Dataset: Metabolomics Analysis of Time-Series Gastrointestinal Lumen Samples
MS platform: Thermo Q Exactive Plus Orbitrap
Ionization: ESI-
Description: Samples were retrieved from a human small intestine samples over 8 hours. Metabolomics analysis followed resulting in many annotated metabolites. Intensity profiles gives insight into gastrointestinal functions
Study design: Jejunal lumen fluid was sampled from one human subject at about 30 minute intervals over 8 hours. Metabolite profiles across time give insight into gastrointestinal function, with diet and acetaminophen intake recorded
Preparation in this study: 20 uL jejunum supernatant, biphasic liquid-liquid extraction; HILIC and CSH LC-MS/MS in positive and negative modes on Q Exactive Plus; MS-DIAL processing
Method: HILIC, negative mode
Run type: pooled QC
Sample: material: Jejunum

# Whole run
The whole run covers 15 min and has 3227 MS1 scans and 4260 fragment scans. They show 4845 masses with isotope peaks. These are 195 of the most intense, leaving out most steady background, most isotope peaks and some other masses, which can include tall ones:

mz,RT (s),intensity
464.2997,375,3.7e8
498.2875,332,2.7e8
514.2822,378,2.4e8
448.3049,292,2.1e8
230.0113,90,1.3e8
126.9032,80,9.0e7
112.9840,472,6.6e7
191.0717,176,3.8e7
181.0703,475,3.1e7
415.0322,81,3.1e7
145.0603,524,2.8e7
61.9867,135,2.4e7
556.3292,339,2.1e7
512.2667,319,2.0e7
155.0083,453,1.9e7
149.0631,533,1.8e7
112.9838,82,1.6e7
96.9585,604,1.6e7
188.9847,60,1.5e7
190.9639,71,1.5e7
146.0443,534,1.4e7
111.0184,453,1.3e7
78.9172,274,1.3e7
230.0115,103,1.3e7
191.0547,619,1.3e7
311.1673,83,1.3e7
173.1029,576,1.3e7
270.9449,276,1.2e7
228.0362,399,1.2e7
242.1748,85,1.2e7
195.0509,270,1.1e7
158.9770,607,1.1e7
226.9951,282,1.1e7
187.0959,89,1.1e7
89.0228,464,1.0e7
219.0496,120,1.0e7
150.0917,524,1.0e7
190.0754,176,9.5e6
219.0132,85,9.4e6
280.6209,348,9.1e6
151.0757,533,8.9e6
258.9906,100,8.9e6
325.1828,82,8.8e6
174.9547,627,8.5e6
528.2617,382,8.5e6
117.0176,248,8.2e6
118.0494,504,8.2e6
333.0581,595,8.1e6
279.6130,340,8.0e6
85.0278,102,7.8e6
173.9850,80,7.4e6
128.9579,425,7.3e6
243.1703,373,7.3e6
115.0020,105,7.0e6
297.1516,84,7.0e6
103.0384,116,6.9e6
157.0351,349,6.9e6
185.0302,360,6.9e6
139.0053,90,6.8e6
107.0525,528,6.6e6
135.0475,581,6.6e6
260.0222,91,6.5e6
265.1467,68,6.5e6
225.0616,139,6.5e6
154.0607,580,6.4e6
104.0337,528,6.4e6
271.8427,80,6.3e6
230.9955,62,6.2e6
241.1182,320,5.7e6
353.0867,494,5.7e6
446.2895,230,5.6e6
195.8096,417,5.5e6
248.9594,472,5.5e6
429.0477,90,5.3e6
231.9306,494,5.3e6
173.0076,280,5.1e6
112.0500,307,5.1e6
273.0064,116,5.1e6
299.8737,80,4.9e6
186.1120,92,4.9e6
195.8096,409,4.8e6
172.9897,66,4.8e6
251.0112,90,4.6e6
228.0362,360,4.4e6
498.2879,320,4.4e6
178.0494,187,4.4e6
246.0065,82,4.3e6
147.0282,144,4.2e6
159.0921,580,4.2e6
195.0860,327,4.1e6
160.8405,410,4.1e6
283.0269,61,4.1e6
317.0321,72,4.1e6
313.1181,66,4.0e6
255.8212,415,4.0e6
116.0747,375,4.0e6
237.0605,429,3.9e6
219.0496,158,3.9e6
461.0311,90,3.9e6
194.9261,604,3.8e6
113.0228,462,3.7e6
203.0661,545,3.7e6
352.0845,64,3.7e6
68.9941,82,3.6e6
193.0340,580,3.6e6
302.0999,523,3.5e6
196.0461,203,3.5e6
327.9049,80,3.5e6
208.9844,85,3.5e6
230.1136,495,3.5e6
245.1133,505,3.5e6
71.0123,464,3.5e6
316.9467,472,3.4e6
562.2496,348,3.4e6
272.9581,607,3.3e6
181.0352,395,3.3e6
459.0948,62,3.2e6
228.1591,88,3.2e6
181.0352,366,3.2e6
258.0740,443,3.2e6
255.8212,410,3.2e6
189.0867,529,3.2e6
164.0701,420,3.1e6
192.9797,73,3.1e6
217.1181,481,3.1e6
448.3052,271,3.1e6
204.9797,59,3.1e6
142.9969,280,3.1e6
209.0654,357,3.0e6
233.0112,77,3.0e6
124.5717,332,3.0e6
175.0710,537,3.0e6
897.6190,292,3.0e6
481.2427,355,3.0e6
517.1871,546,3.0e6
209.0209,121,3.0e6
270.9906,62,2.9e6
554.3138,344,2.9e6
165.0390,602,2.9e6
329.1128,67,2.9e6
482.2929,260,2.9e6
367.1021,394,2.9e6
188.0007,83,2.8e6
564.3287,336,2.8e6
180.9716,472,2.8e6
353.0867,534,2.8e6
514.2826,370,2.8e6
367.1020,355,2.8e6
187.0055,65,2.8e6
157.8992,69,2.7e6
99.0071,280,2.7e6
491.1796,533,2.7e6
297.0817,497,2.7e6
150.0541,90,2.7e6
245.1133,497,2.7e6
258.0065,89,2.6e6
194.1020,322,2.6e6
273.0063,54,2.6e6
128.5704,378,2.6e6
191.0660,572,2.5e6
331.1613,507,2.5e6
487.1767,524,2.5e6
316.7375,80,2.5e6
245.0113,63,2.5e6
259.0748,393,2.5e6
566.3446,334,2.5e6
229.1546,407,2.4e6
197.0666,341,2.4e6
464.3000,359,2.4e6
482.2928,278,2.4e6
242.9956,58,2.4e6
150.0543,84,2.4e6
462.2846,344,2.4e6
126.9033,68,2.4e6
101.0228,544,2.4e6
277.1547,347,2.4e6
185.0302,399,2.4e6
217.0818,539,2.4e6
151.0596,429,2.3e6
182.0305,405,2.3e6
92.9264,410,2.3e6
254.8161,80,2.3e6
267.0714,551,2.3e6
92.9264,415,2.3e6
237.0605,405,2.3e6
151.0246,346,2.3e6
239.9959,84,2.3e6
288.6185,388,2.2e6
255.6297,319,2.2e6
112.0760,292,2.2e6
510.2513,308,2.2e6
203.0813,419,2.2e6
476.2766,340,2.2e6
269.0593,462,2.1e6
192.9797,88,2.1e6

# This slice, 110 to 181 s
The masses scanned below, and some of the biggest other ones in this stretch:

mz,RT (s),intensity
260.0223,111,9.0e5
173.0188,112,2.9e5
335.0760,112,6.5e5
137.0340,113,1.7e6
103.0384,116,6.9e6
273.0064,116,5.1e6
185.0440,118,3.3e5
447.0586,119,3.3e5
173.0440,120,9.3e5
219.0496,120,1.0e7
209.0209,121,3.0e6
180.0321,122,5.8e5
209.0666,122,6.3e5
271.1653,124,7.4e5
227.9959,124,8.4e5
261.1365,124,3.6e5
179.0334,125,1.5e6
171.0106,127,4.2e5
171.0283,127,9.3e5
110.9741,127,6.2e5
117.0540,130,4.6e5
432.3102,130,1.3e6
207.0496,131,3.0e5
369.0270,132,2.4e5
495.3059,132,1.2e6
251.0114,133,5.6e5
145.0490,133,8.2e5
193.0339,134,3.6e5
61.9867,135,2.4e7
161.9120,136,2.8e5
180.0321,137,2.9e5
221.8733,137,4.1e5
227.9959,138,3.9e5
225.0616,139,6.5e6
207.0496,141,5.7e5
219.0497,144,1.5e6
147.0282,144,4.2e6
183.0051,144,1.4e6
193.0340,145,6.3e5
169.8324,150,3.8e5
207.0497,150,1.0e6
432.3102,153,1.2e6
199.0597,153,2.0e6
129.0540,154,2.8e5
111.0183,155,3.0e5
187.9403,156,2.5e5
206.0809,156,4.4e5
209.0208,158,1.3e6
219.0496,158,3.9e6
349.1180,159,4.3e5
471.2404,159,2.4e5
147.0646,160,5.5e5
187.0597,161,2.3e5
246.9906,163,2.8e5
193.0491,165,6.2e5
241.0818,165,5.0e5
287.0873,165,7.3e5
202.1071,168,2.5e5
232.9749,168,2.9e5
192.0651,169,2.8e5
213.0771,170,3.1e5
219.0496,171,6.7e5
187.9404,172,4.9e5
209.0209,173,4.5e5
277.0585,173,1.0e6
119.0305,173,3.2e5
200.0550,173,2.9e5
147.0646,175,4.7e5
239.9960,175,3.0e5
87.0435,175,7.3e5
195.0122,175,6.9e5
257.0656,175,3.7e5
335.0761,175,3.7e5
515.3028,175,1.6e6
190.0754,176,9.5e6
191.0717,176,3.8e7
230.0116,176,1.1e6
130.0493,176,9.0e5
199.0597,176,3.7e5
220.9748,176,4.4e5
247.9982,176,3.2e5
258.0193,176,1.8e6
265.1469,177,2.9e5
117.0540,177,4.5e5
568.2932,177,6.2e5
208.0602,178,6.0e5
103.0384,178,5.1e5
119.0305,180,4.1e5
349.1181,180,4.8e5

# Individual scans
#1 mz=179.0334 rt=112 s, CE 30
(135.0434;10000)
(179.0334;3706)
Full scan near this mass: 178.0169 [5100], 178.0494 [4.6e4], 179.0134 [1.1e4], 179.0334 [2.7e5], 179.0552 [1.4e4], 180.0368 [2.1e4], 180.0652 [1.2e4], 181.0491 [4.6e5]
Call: Likely formula C9H8O4 ([M-H]-, ion C9H7O4-).
Chance of each structure for C9H8O4 [M-H]-: Caffeic acid, O=C(O)C=Cc1ccc(O)c(O)c1, p=0.34 | 2,3-Dihydroxycinnamic acid, O=C(O)C=Cc1cccc(O)c1O, p=0.05 | COC(=O)c1ccc(C(=O)O)cc1, p=0.04 | none of these, p=0.57

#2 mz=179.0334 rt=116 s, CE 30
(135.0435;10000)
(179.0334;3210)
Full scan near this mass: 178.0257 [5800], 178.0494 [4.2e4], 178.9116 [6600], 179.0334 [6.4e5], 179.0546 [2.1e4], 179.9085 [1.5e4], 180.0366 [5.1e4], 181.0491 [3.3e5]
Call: Likely formula C9H8O4 ([M-H]-, ion C9H7O4-). A better scan would help confirm this.
Chance of each structure for C9H8O4 [M-H]-: Caffeic acid, O=C(O)C=Cc1ccc(O)c(O)c1, p=0.28 | 2,3-Dihydroxycinnamic acid, O=C(O)C=Cc1cccc(O)c1O, p=0.04 | COC(=O)c1ccc(C(=O)O)cc1, p=0.03 | none of these, p=0.65

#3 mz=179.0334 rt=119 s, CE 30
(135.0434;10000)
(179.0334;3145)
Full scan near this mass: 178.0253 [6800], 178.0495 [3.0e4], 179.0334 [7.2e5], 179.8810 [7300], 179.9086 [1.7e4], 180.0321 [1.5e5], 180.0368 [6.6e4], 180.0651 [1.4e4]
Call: Likely formula C9H8O4 ([M-H]-, ion C9H7O4-). A better scan would help confirm this.
Chance of each structure for C9H8O4 [M-H]-: Caffeic acid, O=C(O)C=Cc1ccc(O)c(O)c1, p=0.28 | 2,3-Dihydroxycinnamic acid, O=C(O)C=Cc1cccc(O)c1O, p=0.04 | COC(=O)c1ccc(C(=O)O)cc1, p=0.03 | none of these, p=0.65

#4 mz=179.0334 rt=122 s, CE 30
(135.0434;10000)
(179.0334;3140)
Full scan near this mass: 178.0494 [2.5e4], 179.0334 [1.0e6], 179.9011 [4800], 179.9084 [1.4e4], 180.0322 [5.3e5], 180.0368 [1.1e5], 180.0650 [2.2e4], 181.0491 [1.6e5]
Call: Likely formula C9H8O4 ([M-H]-, ion C9H7O4-). A better scan would help confirm this.
Chance of each structure for C9H8O4 [M-H]-: Caffeic acid, O=C(O)C=Cc1ccc(O)c(O)c1, p=0.28 | 2,3-Dihydroxycinnamic acid, O=C(O)C=Cc1cccc(O)c1O, p=0.04 | COC(=O)c1ccc(C(=O)O)cc1, p=0.03 | none of these, p=0.65

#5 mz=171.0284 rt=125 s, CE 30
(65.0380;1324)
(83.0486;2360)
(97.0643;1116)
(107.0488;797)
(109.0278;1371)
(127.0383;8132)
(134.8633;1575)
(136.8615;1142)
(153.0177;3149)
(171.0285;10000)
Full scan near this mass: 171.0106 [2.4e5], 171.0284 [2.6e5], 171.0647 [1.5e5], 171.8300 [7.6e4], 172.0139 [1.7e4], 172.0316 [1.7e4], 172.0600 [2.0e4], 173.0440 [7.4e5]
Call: Likely formula C7H8O5 ([M-H]-, ion C7H7O5-). The spectrum may be mixed.
Chance of each structure for C7H8O5 [M-H]-: 3,4,5-trihydroxycyclohexa-1,3-diene-1-carboxylic acid, O=C(O)C1=CC(O)=C(O)C(O)C1, p=0.07 | 3,4-dihydroxy-5-oxocyclohex-3-ene-1-carboxylic acid, O=C1CC(C(=O)O)CC(O)=C1O, p=0.07 | 3-dehydroshikimate, O=C(O)C1=CC(=O)C(O)C(O)C1, p=0.05 | none of these, p=0.81

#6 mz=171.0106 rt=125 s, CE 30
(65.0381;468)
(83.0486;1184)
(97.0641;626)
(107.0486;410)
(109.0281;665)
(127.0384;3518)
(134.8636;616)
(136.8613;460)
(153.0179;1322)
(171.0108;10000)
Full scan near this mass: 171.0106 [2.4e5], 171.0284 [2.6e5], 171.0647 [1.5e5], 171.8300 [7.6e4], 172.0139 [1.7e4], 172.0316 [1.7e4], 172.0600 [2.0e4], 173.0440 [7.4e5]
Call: [M-H]- of C7H8O3S; best candidate, uncertain: p-Toluenesulfonic acid, Cc1ccc(S(=O)(=O)O)cc1. Class: Benzene and substituted derivatives. A better scan would help confirm this. The spectrum may be mixed.
Chance of each structure for C7H8O3S [M-H]-: p-Toluenesulfonic acid, Cc1ccc(S(=O)(=O)O)cc1, p=0.69 | 2-Methylbenzenesulfonic acid, Cc1ccccc1S(=O)(=O)O, p=0.08 | 3-methylbenzenesulfonic acid, Cc1cccc(S(=O)(=O)O)c1, p=0.05 | none of these, p=0.18

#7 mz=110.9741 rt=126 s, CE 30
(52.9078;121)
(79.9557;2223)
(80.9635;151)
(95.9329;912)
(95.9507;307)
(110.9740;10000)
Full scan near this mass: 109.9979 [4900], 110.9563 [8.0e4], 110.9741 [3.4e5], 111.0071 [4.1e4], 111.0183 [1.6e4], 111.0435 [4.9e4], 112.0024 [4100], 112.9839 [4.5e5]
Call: [M-H]- of CH4O4S, probably Methyl bisulfate, COS(=O)(=O)O. Class: Organic sulfuric acids and derivatives.
Chance of each structure for CH4O4S [M-H]-: Methyl bisulfate, COS(=O)(=O)O, p=0.78 | none of these, p=0.22

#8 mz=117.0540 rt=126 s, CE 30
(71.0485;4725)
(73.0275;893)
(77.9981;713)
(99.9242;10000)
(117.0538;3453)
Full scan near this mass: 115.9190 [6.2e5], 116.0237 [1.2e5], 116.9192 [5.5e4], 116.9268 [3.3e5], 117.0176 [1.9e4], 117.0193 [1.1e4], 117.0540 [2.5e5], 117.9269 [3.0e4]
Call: Composition C5H9O3-; not identified further. The spectrum may be mixed.

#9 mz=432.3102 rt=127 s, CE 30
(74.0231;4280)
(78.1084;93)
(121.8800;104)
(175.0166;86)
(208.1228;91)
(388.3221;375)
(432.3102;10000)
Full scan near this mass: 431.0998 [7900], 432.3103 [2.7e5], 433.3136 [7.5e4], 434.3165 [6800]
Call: Likely Glycolithocholic acid, CC(CCC(=O)NCC(=O)O)C1CCC2C3CCC4CC(O)CCC4(C)C3CCC12C or a close isomer (C26H43NO4, [M-H]-).
Chance of each structure for C26H43NO4 [M-H]-: Glycolithocholic acid, CC(CCC(=O)NCC(=O)O)C1CCC2C3CCC4CC(O)CCC4(C)C3CCC12C, p=0.49 | CC(CC(O)C(=O)NCC(=O)O)C1CCC2C3CCC4CCCCC4(C)C3CCC12C, p=0.04 | none of these, p=0.47

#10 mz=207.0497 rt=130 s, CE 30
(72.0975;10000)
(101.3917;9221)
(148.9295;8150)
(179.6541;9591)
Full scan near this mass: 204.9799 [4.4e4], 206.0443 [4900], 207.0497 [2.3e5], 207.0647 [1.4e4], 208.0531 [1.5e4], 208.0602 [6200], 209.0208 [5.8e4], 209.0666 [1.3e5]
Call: Composition C7H11O7-; not identified further. A better scan would help confirm this. Some main peaks are unassigned, so the spectrum may be mixed.

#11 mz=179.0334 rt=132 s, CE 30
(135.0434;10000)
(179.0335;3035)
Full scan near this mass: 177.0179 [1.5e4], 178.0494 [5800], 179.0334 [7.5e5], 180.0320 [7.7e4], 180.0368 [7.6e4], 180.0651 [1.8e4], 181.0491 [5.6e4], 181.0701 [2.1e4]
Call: Likely formula C9H8O4 ([M-H]-, ion C9H7O4-). A better scan would help confirm this.
Chance of each structure for C9H8O4 [M-H]-: Caffeic acid, O=C(O)C=Cc1ccc(O)c(O)c1, p=0.28 | COC(=O)c1ccc(C(=O)O)cc1, p=0.05 | 2,3-Dihydroxycinnamic acid, O=C(O)C=Cc1cccc(O)c1O, p=0.05 | none of these, p=0.62

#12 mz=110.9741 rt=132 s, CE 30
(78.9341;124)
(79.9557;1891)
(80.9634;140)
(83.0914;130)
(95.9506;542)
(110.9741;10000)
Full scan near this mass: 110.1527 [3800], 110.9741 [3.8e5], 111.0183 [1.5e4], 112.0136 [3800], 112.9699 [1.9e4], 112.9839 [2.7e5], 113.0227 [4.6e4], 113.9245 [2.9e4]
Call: [M-H]- of CH4O4S, probably Methyl bisulfate, COS(=O)(=O)O.
Chance of each structure for CH4O4S [M-H]-: Methyl bisulfate, COS(=O)(=O)O, p=0.81 | none of these, p=0.19

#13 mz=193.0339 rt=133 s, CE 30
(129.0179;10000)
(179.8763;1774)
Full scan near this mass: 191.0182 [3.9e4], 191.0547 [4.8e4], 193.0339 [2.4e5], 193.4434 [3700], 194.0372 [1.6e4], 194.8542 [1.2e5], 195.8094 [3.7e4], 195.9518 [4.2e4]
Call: Composition C6H9O7-; not identified further. A better scan would help confirm this.

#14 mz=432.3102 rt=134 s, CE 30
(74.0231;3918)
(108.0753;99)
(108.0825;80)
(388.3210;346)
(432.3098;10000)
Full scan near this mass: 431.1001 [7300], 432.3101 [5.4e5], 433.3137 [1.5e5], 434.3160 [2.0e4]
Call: [M-H]- of C26H43NO4, probably Glycolithocholic acid, CC(CCC(=O)NCC(=O)O)C1CCC2C3CCC4CC(O)CCC4(C)C3CCC12C.
Chance of each structure for C26H43NO4 [M-H]-: Glycolithocholic acid, CC(CCC(=O)NCC(=O)O)C1CCC2C3CCC4CC(O)CCC4(C)C3CCC12C, p=0.74 | none of these, p=0.26

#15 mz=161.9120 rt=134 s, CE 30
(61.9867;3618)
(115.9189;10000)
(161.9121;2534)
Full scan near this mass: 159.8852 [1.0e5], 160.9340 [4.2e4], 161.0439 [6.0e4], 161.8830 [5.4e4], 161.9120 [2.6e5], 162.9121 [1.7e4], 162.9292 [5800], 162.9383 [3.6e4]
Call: Likely inorganic or metal-containing ion.

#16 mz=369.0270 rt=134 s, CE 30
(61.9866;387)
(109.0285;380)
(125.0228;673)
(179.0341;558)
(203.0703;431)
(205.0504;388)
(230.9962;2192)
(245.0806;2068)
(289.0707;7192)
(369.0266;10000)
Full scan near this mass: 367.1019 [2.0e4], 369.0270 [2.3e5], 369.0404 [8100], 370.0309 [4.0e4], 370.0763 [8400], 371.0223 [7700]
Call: Tentatively Catechin 3'-sulfate, O=S(=O)(O)Oc1cc(C2Oc3cc(O)cc(O)c3CC2O)ccc1O or a related isomer (C15H14O9S, [M-H]-). Class: Flavonoids.

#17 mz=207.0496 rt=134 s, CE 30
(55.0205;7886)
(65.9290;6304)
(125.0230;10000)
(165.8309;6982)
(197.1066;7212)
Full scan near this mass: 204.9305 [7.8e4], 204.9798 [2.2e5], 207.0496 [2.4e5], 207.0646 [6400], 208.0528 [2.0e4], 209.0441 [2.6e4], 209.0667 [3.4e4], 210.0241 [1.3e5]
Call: Composition C7H11O7-; not identified further. A better scan would help confirm this. Some main peaks are unassigned, so the spectrum may be mixed.

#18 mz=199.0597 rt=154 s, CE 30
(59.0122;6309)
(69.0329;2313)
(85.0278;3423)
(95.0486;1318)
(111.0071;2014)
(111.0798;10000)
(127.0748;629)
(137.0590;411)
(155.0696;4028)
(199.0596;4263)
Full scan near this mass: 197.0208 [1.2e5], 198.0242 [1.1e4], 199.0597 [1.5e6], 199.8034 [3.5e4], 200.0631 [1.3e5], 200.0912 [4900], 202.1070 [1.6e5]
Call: Tentative composition C9H11O5-.

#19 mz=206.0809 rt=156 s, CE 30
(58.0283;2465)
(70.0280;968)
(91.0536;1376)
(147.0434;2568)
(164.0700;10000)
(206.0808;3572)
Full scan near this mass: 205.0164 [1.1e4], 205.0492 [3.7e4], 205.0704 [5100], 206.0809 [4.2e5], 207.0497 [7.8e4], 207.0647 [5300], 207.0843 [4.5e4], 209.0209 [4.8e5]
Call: N-acetylphenylalanine, C11H13NO3, [M-H]-, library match (level 2). SMILES c1ccccc1CC(N=C(C)O)C(=O)O Regioisomers cannot be ruled out by MS2.

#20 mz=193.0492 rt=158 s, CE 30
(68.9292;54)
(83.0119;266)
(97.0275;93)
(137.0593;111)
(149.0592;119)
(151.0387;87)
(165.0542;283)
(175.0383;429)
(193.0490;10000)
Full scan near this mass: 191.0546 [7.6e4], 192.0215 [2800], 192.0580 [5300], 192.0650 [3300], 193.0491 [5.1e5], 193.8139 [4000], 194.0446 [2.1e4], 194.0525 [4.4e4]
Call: Likely formula C10H10O4 ([M-H]-, ion C10H9O4-).

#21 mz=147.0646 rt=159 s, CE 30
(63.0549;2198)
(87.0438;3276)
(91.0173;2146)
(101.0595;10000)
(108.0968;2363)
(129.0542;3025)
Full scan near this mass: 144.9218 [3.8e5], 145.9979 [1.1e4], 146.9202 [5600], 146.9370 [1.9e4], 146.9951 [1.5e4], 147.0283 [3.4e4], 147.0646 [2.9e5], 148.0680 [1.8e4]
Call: Tentative composition C6H11O4-.

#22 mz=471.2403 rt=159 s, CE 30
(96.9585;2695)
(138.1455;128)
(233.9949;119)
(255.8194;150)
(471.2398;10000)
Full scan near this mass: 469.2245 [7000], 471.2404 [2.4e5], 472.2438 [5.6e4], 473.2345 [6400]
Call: Tentative composition C24H39O7S-. A better scan would help confirm this.
Chance of each structure for C24H40O7S [M-H]-: Ursodeoxycholic acid 3-sulfate, CC(CCC(=O)O)C1CCC2C3C(O)CC4CC(OS(=O)(=O)O)CCC4(C)C3CCC12C, p=0.20 | Chenodeoxycholic acid sulfate, CC(CCC(=O)O)C1CCC2C3C(OS(=O)(=O)O)CC4CC(O)CCC4(C)C3CCC12C, p=0.06 | CC(CCC(=O)O)C1CCC2C3CCC4CC(O)(OS(=O)(=O)O)CCC4(C)C3CCC12C, p=0.05 | 3-Ketopetromyzonol sulfate, CC(CCCOS(=O)(=O)O)C1CCC2C3C(O)CC4CC(=O)CCC4(C)C3CC(O)C12C, p=0.04 | CC(CCC(=O)O)C1CCC2C3CCC4CC(OS(=O)(=O)O)CCC4(C)C3CC(O)C12C, p=0.04 | none of these, p=0.61

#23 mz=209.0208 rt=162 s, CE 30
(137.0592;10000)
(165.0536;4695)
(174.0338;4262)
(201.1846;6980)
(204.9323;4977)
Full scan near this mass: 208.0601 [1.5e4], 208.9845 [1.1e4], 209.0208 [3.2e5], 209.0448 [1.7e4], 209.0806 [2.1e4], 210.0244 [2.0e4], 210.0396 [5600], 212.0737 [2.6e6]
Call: Tentative composition C7H10ClO5-. Another ion of the same compound would help confirm this. Some main peaks are unassigned, so the spectrum may be mixed.

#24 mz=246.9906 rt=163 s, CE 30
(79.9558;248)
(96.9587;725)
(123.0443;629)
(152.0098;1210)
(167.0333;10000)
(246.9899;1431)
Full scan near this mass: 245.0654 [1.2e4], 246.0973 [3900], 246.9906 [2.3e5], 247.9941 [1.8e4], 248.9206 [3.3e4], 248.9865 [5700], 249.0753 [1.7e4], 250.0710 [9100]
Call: Level 2: vanillic acid sulfateacid lactone | C8H8O7S | [M-H]- | COc1cc(C(=O)O)ccc1OS(=O)(=O)O

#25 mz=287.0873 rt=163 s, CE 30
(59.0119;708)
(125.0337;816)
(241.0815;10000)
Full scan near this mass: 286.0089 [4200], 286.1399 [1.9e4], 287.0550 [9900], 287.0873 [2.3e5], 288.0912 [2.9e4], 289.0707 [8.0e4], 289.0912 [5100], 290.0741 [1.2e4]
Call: Tentative composition C11H15N2O7-.

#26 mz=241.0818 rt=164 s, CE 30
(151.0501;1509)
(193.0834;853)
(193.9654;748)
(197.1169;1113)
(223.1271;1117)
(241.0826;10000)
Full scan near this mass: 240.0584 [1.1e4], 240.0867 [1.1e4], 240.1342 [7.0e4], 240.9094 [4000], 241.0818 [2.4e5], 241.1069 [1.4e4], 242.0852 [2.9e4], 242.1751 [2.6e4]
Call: Appears at about the same time as scan 25, whose fragments include this mass, so it may be a piece broken off in the ion source. From this scan alone: Composition C10H13N2O5-; not identified further. A better scan would help confirm this.

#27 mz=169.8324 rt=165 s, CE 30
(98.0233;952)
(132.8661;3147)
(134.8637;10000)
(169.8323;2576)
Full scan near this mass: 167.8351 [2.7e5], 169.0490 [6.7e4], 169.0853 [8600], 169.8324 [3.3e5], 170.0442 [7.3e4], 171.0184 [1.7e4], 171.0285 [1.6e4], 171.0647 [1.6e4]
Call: Likely inorganic or metal-containing ion. A better scan would help confirm this.

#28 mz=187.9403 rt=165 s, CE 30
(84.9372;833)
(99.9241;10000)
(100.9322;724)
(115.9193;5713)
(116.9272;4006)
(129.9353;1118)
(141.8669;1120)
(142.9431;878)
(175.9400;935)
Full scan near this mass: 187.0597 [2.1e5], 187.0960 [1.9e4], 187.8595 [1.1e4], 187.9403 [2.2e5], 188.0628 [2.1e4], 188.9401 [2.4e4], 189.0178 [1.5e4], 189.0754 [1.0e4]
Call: Likely inorganic or metal-containing ion.

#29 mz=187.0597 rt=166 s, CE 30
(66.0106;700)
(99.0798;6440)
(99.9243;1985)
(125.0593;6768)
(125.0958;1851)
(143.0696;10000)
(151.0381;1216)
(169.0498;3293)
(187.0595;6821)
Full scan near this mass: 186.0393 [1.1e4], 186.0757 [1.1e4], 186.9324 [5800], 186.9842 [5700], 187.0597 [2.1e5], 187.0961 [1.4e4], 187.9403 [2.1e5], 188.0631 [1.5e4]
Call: Composition C8H11O5-; not identified further.

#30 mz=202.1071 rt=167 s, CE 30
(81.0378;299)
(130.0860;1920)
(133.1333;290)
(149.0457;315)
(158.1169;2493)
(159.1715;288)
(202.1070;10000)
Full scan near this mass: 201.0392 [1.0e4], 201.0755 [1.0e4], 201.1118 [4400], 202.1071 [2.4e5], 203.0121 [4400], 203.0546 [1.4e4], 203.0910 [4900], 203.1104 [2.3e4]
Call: Likely formula C9H17NO4 ([M-H]-, ion C9H16NO4-). Class: Carboxylic acids and derivatives.
Chance of each structure for C9H17NO4 [M-H]-: N-Lactoyl-leucine (N-Lac-Leu), CC(C)CC(NC(=O)C(C)O)C(=O)O, p=0.10 | none of these, p=0.90

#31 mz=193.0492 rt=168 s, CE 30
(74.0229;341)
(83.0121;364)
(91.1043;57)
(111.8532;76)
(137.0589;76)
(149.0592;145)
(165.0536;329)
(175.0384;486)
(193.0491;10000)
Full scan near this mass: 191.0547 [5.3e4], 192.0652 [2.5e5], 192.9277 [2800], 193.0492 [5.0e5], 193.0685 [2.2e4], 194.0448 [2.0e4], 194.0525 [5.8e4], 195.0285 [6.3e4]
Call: Likely formula C10H10O4 ([M-H]-, ion C10H9O4-).

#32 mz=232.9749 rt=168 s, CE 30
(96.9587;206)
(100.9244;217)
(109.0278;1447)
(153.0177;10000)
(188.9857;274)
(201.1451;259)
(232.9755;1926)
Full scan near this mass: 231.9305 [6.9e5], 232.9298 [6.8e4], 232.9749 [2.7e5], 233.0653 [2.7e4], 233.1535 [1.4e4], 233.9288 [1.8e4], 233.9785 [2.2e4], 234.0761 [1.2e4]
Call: Likely formula C7H6O7S ([M-H]-, ion C7H5O7S-). Class: Organic sulfuric acids and derivatives.
Chance of each structure for C7H6O7S [M-H]-: 3,5-Dihydroxybenzoic acid sulfate, O=C(O)c1cc(O)cc(OS(=O)(=O)O)c1, p=0.15 | none of these, p=0.85

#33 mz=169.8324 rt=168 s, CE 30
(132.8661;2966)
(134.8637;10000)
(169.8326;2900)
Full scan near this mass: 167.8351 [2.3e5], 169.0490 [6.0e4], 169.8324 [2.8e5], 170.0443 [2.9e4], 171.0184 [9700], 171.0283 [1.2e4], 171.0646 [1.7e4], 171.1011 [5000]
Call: Likely inorganic or metal-containing ion. A better scan would help confirm this.

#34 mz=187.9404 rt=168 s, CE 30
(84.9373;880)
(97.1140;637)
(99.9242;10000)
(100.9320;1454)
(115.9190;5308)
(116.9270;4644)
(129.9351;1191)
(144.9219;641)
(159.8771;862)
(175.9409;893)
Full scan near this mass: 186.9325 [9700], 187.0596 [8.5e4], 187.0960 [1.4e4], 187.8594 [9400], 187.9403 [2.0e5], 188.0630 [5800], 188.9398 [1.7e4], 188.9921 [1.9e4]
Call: Likely inorganic or metal-containing ion.

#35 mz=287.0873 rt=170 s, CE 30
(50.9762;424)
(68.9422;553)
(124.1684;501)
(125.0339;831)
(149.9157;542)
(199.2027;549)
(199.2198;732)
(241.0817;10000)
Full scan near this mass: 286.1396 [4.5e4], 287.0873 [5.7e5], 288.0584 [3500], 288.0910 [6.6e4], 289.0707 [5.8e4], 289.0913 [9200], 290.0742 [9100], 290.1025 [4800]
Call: Tentative composition C11H15N2O7-. A better scan would help confirm this.

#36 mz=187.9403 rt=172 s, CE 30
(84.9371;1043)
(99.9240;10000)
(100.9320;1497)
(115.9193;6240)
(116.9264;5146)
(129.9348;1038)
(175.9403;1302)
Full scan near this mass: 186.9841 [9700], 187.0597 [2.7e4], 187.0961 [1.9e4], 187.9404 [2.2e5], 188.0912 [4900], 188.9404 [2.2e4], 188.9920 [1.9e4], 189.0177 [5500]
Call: Likely inorganic or metal-containing ion.

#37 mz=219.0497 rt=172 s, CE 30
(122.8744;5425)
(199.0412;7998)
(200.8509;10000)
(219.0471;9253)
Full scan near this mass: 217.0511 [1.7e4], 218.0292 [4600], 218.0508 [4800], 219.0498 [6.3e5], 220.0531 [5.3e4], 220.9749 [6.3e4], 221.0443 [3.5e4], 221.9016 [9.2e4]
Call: Tentative composition C8H11O7-. A better scan would help confirm this. Some main peaks are unassigned, so the spectrum may be mixed.

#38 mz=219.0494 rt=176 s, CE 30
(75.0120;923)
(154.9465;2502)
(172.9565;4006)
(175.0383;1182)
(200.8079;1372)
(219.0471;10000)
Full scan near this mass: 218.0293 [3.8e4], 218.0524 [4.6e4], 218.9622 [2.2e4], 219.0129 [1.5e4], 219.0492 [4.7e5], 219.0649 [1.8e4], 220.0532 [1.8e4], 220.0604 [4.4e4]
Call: Tentative composition C8H11O7-. Another ion of the same compound would help confirm this.

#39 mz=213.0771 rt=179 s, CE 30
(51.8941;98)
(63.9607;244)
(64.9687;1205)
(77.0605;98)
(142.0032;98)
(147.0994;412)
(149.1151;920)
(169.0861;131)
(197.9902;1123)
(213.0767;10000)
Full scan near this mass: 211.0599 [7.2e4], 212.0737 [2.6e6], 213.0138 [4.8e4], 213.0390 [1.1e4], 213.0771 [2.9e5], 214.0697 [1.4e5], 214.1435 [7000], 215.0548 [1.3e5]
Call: Mass differences fit CO2 to 169.0861. Low-mass fragments fit 77.0605 C3H9O2-.

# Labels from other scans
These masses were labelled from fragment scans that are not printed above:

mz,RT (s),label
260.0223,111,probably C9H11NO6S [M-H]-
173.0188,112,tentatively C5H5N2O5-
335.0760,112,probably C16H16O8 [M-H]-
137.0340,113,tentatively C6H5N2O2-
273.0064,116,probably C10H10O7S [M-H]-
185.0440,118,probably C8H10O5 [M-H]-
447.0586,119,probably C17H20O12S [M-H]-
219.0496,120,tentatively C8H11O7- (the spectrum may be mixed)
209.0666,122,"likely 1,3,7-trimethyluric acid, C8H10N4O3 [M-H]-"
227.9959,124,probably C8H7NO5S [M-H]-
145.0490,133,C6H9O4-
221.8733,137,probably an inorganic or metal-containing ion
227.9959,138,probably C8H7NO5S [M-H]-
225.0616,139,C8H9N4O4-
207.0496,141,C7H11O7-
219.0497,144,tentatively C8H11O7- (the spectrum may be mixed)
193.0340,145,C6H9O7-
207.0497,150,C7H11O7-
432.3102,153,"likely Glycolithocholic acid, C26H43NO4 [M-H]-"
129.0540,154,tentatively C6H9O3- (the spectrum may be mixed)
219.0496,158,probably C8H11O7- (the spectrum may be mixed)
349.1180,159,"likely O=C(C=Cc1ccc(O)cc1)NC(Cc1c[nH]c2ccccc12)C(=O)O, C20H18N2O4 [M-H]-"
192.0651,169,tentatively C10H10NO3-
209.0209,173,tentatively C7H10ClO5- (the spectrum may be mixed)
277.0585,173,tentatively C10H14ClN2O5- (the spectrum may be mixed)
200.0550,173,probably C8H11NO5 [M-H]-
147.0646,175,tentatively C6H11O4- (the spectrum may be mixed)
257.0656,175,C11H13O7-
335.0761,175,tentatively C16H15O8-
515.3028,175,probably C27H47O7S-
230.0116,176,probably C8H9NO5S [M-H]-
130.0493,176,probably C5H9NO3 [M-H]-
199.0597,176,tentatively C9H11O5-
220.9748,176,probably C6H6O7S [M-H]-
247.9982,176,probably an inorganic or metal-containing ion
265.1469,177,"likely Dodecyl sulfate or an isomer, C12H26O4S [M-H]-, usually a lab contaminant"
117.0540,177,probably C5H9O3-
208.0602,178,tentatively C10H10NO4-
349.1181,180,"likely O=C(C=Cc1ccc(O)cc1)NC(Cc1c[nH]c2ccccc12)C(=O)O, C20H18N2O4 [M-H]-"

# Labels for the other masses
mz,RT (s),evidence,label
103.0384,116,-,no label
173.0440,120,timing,probably [M-H]- of the molecule that gives 219.0496 (tentatively C7H10O5)
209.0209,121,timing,probably [M+Cl]- of the molecule that gives 219.0496 (tentatively C7H10O5)
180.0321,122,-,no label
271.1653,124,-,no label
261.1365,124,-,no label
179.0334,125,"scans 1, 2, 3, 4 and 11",probably C9H8O4 [M-H]-
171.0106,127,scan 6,"tentatively p-Toluenesulfonic acid, C7H8O3S [M-H]- (the spectrum may be mixed), usually a lab contaminant"
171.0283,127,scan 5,probably C7H8O5 [M-H]- (the spectrum may be mixed)
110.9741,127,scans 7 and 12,"likely Methyl bisulfate, CH4O4S [M-H]-"
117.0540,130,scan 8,probably C5H9O3- (the spectrum may be mixed)
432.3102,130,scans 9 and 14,"likely Glycolithocholic acid or an isomer, C26H43NO4 [M-H]-"
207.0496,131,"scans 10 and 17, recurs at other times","probably C7H11O7- (the spectrum may be mixed) (perhaps background, or a peak's tail)"
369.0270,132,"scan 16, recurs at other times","tentatively Catechin 3'-sulfate or an isomer, C15H14O9S [M-H]- (perhaps background, or a peak's tail)"
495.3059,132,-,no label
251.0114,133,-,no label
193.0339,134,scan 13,probably C6H9O7-
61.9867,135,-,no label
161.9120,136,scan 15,probably an inorganic or metal-containing ion
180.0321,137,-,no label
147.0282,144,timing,probably [M-H]- of the molecule that gives 193.0340 (C5H8O5)
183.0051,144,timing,probably [M+Cl]- of the molecule that gives 193.0340 (C5H8O5)
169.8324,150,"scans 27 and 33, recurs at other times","probably an inorganic or metal-containing ion (perhaps background, or a peak's tail)"
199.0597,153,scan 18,tentatively C9H11O5-
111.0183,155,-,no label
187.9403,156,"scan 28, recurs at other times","probably an inorganic or metal-containing ion (perhaps background, or a peak's tail)"
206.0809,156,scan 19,"putatively N-acetylphenylalanine, C11H13NO3 [M-H]-"
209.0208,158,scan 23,tentatively C7H10ClO5- (the spectrum may be mixed)
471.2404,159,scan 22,tentatively C24H39O7S-
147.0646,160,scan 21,tentatively C6H11O4-
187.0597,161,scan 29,C8H11O5-
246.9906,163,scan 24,"putatively vanillic acid sulfateacid lactone, C8H8O7S [M-H]-"
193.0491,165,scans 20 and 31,probably C10H10O4 [M-H]-
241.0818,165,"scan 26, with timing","C10H13N2O5-, probably an in-source fragment of the molecule that gives 287.0873 (tentatively C11H15N2O7-)"
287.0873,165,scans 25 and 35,tentatively C11H15N2O7-
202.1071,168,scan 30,probably C9H17NO4 [M-H]-
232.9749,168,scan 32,probably C7H6O7S [M-H]-
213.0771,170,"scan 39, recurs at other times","no label (perhaps background, or a peak's tail)"
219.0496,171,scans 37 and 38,tentatively C8H11O7- (the spectrum may be mixed)
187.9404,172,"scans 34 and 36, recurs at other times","probably an inorganic or metal-containing ion (perhaps background, or a peak's tail)"
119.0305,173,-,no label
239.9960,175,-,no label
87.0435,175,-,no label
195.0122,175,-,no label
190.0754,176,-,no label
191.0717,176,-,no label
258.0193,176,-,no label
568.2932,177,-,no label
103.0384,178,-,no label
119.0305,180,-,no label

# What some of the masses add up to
- At 120 s, 3 masses probably come from one molecule, C7H10O5: 219.0496 [M+HCOO]-, 173.0440 [M-H]- and 209.0209 [M+Cl]-.
- At 145 s, 3 masses probably come from one molecule, C5H8O5: 193.0340 [M+HCOO]-, 147.0282 [M-H]- and 183.0051 [M+Cl]-.